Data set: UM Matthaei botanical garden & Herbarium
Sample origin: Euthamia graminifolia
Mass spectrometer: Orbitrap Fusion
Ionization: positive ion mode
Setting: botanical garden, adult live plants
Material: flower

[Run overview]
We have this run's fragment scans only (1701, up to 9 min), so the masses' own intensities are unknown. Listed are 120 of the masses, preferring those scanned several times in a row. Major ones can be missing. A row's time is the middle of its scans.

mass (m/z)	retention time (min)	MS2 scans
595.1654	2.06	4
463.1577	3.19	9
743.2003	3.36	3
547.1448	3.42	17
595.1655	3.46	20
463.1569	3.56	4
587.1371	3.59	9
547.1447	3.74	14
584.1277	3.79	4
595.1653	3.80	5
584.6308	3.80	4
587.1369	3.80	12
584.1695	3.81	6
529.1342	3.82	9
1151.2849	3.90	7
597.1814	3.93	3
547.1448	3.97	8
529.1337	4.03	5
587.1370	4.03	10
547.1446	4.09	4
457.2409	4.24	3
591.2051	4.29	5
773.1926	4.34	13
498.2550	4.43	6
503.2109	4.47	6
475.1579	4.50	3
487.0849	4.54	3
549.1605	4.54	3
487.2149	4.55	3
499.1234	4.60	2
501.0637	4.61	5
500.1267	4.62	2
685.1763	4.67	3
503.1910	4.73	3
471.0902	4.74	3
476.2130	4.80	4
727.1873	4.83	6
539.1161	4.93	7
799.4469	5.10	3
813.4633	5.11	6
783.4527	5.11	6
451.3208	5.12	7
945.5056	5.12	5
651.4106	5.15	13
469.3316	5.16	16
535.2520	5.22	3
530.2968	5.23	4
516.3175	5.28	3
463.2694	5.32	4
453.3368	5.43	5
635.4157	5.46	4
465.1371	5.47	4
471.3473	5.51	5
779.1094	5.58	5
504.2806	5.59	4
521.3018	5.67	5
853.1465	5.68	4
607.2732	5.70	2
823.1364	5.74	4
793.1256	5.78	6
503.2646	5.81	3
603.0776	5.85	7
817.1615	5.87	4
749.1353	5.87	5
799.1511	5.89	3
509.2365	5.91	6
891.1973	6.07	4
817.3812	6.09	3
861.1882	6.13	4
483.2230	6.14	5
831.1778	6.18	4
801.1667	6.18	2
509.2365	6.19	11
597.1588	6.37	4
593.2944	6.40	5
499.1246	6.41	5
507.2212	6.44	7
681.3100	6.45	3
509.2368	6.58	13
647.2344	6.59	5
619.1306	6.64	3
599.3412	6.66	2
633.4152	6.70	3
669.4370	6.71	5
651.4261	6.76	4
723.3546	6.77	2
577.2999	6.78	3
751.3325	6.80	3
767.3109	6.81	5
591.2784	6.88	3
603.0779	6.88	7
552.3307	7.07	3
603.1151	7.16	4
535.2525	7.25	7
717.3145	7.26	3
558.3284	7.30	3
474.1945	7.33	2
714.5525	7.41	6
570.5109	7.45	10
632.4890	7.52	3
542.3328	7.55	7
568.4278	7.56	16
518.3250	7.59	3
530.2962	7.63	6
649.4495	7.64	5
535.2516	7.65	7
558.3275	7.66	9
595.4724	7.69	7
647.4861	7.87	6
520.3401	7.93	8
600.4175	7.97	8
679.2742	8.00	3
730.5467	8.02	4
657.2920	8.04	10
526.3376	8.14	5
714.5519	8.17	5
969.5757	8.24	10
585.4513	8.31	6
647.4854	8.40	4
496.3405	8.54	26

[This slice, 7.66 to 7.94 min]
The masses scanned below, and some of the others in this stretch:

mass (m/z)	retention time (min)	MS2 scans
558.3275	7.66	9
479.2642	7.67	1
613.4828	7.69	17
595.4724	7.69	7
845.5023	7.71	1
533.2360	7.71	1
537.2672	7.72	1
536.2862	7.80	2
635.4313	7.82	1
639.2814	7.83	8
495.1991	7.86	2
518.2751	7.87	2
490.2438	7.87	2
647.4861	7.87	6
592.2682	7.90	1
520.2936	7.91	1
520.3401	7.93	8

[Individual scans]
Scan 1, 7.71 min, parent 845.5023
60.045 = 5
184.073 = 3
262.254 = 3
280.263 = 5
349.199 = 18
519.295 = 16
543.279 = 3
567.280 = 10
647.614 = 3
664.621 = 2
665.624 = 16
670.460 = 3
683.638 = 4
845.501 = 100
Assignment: Tentative composition C45H74NaO13+. A better scan would help confirm this.
Peak assignments:
  349.199 C18H30NaO5+
  845.501 C45H74NaO13+ precursor

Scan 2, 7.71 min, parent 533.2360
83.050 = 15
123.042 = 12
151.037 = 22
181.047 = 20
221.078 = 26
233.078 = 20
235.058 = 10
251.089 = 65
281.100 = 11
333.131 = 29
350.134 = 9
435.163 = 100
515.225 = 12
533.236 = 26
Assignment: Losses from the precursor: H2O to 515.225. Fragments with one fitting formula: 83.050 C5H7O+. Ranked ion formulas (unconfirmed): C26H38NaO10+ 0.36.

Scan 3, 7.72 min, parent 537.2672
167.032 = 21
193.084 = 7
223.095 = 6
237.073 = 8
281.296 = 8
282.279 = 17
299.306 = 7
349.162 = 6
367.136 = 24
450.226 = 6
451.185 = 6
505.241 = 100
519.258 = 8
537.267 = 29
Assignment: Tentative composition C26H42NaO10+.
Peak assignments:
  167.032 C6H8NaO4+
  193.084 C9H14NaO3+
  223.095 C10H16NaO4+
  237.073 C10H14NaO5+
  349.162 C17H26NaO6+
  367.136 C16H24NaO8+
  505.241 C25H38NaO9+ (loss of CH4O)
  519.258 C26H40NaO9+ (loss of H2O)
  537.267 C26H42NaO10+ precursor

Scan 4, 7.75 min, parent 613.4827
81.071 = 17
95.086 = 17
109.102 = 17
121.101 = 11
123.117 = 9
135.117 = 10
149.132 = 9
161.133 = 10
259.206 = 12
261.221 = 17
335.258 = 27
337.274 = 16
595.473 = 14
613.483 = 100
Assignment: Ion formula C39H65O5+; adduct and structure open. Likely class: Glycerolipids.
Peak assignments:
  81.071 C6H9+
  95.086 C7H11+
  109.102 C8H13+
  121.101 C9H13+
  123.117 C9H15+
  135.117 C10H15+
  149.132 C11H17+
  161.133 C12H17+
  259.206 C18H27O+
  261.221 C18H29O+
  335.258 C21H35O3+
  337.274 C21H37O3+
  595.473 C39H63O4+ (loss of H2O)
  613.483 C39H65O5+ precursor

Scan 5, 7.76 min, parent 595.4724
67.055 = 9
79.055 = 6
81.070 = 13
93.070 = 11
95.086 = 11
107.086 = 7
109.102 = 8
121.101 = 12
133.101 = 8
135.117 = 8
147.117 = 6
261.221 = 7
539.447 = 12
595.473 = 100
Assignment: Ion formula C39H63O4+; adduct and structure open. Likely class: Glycerolipids.
Peak assignments:
  67.055 C5H7+
  79.055 C6H7+
  81.070 C6H9+
  93.070 C7H9+
  95.086 C7H11+
  107.086 C8H11+
  109.102 C8H13+
  121.101 C9H13+
  133.101 C10H13+
  135.117 C10H15+
  147.117 C11H15+
  261.221 C18H29O+
  539.447 C36H59O3+ (loss of C3H4O)
  595.473 C39H63O4+ precursor

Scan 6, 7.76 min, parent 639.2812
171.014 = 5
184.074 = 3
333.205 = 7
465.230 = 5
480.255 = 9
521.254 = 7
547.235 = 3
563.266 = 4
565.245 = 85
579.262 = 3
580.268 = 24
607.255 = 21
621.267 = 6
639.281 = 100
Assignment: Tentative composition C36H39N4O7+.
Peak assignments:
  171.014 C4H3N4O4+
  480.255 C32H34NO3+
  547.235 C33H31N4O4+ (loss of C3H8O3)
  563.266 C34H35N4O4+ (loss of C2H4O3)
  565.245 C33H33N4O5+ (loss of C3H6O2)
  607.255 C35H35N4O6+ (loss of CH4O)
  639.281 C36H39N4O7+ precursor

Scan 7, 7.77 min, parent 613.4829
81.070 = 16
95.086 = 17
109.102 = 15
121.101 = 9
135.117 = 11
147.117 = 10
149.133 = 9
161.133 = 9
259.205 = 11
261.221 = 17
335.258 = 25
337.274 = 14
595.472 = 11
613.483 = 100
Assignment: Ion formula C39H65O5+; adduct and structure open. Likely class: Glycerolipids.
Peak assignments:
  81.070 C6H9+
  95.086 C7H11+
  109.102 C8H13+
  121.101 C9H13+
  135.117 C10H15+
  147.117 C11H15+
  149.133 C11H17+
  161.133 C12H17+
  259.205 C18H27O+
  261.221 C18H29O+
  335.258 C21H35O3+
  337.274 C21H37O3+
  595.472 C39H63O4+ (loss of H2O)
  613.483 C39H65O5+ precursor

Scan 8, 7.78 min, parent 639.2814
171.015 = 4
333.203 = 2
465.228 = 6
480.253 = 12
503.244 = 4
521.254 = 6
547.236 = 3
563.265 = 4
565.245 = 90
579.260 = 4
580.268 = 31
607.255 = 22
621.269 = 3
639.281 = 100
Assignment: Tentative composition C36H39N4O7+.
Peak assignments:
  171.015 C4H3N4O4+
  480.253 C32H34NO3+
  565.245 C33H33N4O5+ (loss of C3H6O2)
  579.260 C34H35N4O5+ (loss of C2H4O2)
  580.268 C34H36N4O5+•
  607.255 C35H35N4O6+ (loss of CH4O)
  639.281 C36H39N4O7+ precursor

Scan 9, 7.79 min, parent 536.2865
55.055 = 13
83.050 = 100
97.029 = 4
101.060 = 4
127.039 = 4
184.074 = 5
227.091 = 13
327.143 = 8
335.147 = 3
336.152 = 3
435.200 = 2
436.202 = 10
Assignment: C28H42NO9+; most likely C28H38O9 as [M+NH4]+. No structure assigned.
Peak assignments:
  55.055 C4H7+
  83.050 C5H7O+
  97.029 C5H5O2+
  101.060 C5H9O2+
  227.091 C11H15O5+
  327.143 C16H23O7+

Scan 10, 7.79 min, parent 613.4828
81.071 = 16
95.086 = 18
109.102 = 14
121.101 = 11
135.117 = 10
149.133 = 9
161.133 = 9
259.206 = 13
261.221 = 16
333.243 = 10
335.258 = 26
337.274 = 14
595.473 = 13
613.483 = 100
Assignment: Ion formula C39H65O5+; adduct and structure open.
Peak assignments:
  81.071 C6H9+
  95.086 C7H11+
  109.102 C8H13+
  121.101 C9H13+
  135.117 C10H15+
  149.133 C11H17+
  161.133 C12H17+
  259.206 C18H27O+
  261.221 C18H29O+
  333.243 C21H33O3+
  335.258 C21H35O3+
  337.274 C21H37O3+
  595.473 C39H63O4+ (loss of H2O)
  613.483 C39H65O5+ precursor

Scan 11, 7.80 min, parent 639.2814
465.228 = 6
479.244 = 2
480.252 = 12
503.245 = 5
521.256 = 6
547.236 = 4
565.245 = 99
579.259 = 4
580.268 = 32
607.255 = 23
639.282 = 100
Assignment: Tentative composition C36H39N4O7+.
Peak assignments:
  521.256 C32H33N4O3+
  565.245 C33H33N4O5+ (loss of C3H6O2)
  579.259 C34H35N4O5+ (loss of C2H4O2)
  607.255 C35H35N4O6+ (loss of CH4O)
  639.282 C36H39N4O7+ precursor

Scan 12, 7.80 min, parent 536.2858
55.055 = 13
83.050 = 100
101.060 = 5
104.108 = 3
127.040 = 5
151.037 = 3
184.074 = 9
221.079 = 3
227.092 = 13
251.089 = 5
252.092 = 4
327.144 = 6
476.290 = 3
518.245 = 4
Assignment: C28H42NO9+; most likely C28H38O9 as [M+NH4]+. No structure assigned.
Peak assignments:
  55.055 C4H7+
  83.050 C5H7O+
  101.060 C5H9O2+
  127.040 C6H7O3+
  227.092 C11H15O5+
  327.144 C16H23O7+

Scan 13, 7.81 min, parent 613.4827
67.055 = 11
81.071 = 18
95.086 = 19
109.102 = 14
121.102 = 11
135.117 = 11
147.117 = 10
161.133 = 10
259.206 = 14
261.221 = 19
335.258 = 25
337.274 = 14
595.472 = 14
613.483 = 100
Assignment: Ion formula C39H65O5+; adduct and structure open. Likely class: Glycerolipids.
Peak assignments:
  67.055 C5H7+
  81.071 C6H9+
  95.086 C7H11+
  109.102 C8H13+
  121.102 C9H13+
  135.117 C10H15+
  147.117 C11H15+
  161.133 C12H17+
  259.206 C18H27O+
  261.221 C18H29O+
  335.258 C21H35O3+
  337.274 C21H37O3+
  595.472 C39H63O4+ (loss of H2O)
  613.483 C39H65O5+ precursor

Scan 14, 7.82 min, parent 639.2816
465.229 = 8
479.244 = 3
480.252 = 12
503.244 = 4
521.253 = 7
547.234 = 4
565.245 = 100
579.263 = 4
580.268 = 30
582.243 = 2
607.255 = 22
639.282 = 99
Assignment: Tentative composition C36H39N4O7+.
Peak assignments:
  547.234 C33H31N4O4+ (loss of C3H8O3)
  565.245 C33H33N4O5+ (loss of C3H6O2)
  580.268 C34H36N4O5+•
  607.255 C35H35N4O6+ (loss of CH4O)
  639.282 C36H39N4O7+ precursor

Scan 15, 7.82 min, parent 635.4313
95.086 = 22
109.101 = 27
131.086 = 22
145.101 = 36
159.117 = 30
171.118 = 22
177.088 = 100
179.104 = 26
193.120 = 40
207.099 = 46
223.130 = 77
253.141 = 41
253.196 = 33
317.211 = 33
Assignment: Fragments with one fitting formula: 171.118 C13H15+, 159.117 C12H15+, 145.101 C11H13+, 131.086 C10H11+, 109.101 C8H13+, 95.086 C7H11+.

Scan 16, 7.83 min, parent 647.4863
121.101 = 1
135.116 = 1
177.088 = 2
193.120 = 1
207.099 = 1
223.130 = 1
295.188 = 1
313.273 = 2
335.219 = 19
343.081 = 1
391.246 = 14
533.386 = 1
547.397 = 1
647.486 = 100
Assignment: C37H68NaO7+; most likely C37H68O7 as [M+Na]+. No structure assigned.
Peak assignments:
  177.088 C9H14NaO2+
  193.120 C10H18NaO2+
  295.188 C15H28NaO4+
  313.273 C19H37O3+
  335.219 C18H32NaO4+
  391.246 C21H36NaO5+
  647.486 C37H68NaO7+ precursor

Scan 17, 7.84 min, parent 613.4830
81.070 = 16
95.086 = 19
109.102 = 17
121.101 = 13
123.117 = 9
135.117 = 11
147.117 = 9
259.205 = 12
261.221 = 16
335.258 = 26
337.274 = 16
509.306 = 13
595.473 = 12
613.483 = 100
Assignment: Ion formula C39H65O5+; adduct and structure open. Likely class: Glycerolipids.
Peak assignments:
  81.070 C6H9+
  95.086 C7H11+
  109.102 C8H13+
  121.101 C9H13+
  123.117 C9H15+
  135.117 C10H15+
  147.117 C11H15+
  259.205 C18H27O+
  261.221 C18H29O+
  335.258 C21H35O3+
  337.274 C21H37O3+
  595.473 C39H63O4+ (loss of H2O)
  613.483 C39H65O5+ precursor

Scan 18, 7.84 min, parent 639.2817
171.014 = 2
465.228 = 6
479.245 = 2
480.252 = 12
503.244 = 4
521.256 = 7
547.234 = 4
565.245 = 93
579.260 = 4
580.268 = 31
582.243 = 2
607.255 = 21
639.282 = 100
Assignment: Tentative composition C36H39N4O7+.
Peak assignments:
  521.256 C32H33N4O3+
  547.234 C33H31N4O4+ (loss of C3H8O3)
  565.245 C33H33N4O5+ (loss of C3H6O2)
  579.260 C34H35N4O5+ (loss of C2H4O2)
  607.255 C35H35N4O6+ (loss of CH4O)
  639.282 C36H39N4O7+ precursor

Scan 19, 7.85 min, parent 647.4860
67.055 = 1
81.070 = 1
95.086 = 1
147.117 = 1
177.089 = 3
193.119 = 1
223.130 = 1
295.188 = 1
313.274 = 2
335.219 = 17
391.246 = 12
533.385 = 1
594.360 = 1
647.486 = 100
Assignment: C37H68NaO7+; most likely C37H68O7 as [M+Na]+. No structure assigned.
Peak assignments:
  81.070 C6H9+
  95.086 C7H11+
  177.089 C9H14NaO2+
  193.119 C10H18NaO2+
  223.130 C11H20NaO3+
  313.274 C19H37O3+
  335.219 C18H32NaO4+
  391.246 C21H36NaO5+
  647.486 C37H68NaO7+ precursor

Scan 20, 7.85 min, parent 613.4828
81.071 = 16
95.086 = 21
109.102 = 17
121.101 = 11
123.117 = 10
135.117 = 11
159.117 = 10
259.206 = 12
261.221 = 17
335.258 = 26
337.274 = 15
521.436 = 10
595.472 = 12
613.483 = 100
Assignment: C39H65O5+; most likely C39H64O5 as [M+H]+. No structure assigned. Likely class: Glycerolipids.
Peak assignments:
  81.071 C6H9+
  95.086 C7H11+
  109.102 C8H13+
  121.101 C9H13+
  123.117 C9H15+
  135.117 C10H15+
  159.117 C12H15+
  259.206 C18H27O+
  261.221 C18H29O+
  335.258 C21H35O3+
  337.274 C21H37O3+
  521.436 C36H57O2+ (loss of C3H8O3)
  595.472 C39H63O4+ (loss of H2O)
  613.483 C39H65O5+ precursor

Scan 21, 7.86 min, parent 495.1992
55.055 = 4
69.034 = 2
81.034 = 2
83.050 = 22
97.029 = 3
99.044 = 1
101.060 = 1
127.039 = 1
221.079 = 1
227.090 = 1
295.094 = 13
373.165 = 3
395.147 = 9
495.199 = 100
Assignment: C26H32NaO8+; most likely C26H32O8 as [M+Na]+. No structure assigned.
Peak assignments:
  55.055 C4H7+
  69.034 C4H5O+
  81.034 C5H5O+
  83.050 C5H7O+
  97.029 C5H5O2+
  99.044 C5H7O2+
  101.060 C5H9O2+
  127.039 C6H7O3+
  221.079 C10H14NaO4+
  295.094 C16H16NaO4+
  373.165 C21H25O6+
  395.147 C21H24NaO6+
  495.199 C26H32NaO8+ precursor

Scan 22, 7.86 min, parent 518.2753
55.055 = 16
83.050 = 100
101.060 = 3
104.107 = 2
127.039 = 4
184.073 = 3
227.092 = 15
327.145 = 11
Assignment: Tentative composition C28H40NO8+.
Peak assignments:
  55.055 C4H7+
  83.050 C5H7O+
  227.092 C11H15O5+
  327.145 C16H23O7+

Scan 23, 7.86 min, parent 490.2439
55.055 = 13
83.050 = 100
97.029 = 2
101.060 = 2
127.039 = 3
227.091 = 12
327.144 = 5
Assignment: Appears at about the same time as scan 21, and the two masses fit one molecule, C26H32O8, as [M+Na]+ there and [M+NH4]+ here. That would make the ion C26H36NO8+.
Peak assignments:
  55.055 C4H7+
  83.050 C5H7O+
  227.091 C11H15O5+
  327.144 C16H23O7+

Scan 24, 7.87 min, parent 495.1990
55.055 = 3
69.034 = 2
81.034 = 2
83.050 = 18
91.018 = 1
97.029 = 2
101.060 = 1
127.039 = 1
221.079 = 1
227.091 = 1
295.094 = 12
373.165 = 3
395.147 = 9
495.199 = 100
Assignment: C26H32NaO8+; most likely C26H32O8 as [M+Na]+. No structure assigned.
Peak assignments:
  55.055 C4H7+
  69.034 C4H5O+
  81.034 C5H5O+
  83.050 C5H7O+
  97.029 C5H5O2+
  101.060 C5H9O2+
  127.039 C6H7O3+
  221.079 C10H14NaO4+
  227.091 C11H15O5+
  295.094 C16H16NaO4+
  373.165 C21H25O6+
  395.147 C21H24NaO6+
  495.199 C26H32NaO8+ precursor

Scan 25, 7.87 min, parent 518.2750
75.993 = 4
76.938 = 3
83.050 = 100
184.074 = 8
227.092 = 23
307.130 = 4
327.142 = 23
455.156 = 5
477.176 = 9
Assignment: Ion formula C28H40NO8+; adduct and structure open. Another ion of the same compound would help confirm this.
Peak assignments:
  83.050 C5H7O+
  227.092 C11H15O5+

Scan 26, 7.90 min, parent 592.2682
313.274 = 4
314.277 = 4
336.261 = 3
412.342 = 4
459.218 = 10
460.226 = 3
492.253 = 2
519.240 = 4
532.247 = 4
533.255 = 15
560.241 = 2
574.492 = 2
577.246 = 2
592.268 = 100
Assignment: Losses from the precursor: CH4O to 560.241, C2H4O2 to 532.247, C5H8O4 to 460.226.

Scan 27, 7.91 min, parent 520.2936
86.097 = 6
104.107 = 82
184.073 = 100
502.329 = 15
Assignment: Fragments with one fitting formula: 104.107 C5H14NO+, 86.097 C5H12N+.

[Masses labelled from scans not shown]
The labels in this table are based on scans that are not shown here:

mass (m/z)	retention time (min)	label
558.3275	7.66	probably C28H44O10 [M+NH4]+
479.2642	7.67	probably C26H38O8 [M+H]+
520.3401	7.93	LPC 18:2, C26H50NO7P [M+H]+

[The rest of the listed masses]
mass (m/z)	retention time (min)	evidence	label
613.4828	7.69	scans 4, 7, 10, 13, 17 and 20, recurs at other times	probably C39H64O5 [M+H]+ (perhaps background, or a peak's tail)
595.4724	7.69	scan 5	C39H63O4+
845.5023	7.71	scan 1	tentatively C45H74NaO13+
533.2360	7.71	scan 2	unlabelled
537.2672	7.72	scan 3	tentatively C26H42NaO10+
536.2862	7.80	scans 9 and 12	probably C28H38O9 [M+NH4]+
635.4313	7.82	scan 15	unlabelled
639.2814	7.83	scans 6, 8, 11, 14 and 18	tentatively C36H39N4O7+
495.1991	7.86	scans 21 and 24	probably C26H32O8 [M+Na]+
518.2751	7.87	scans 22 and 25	tentatively C28H40NO8+
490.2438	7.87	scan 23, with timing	probably [M+NH4]+ of the molecule that gives 495.1991 (C26H32O8)
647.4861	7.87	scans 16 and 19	probably C37H68O7 [M+Na]+
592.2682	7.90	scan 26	unlabelled
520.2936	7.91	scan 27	unlabelled

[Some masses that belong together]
- At 7.86 min, 2 masses probably come from one molecule, C26H32O8: 495.1991 [M+Na]+ and 490.2438 [M+NH4]+.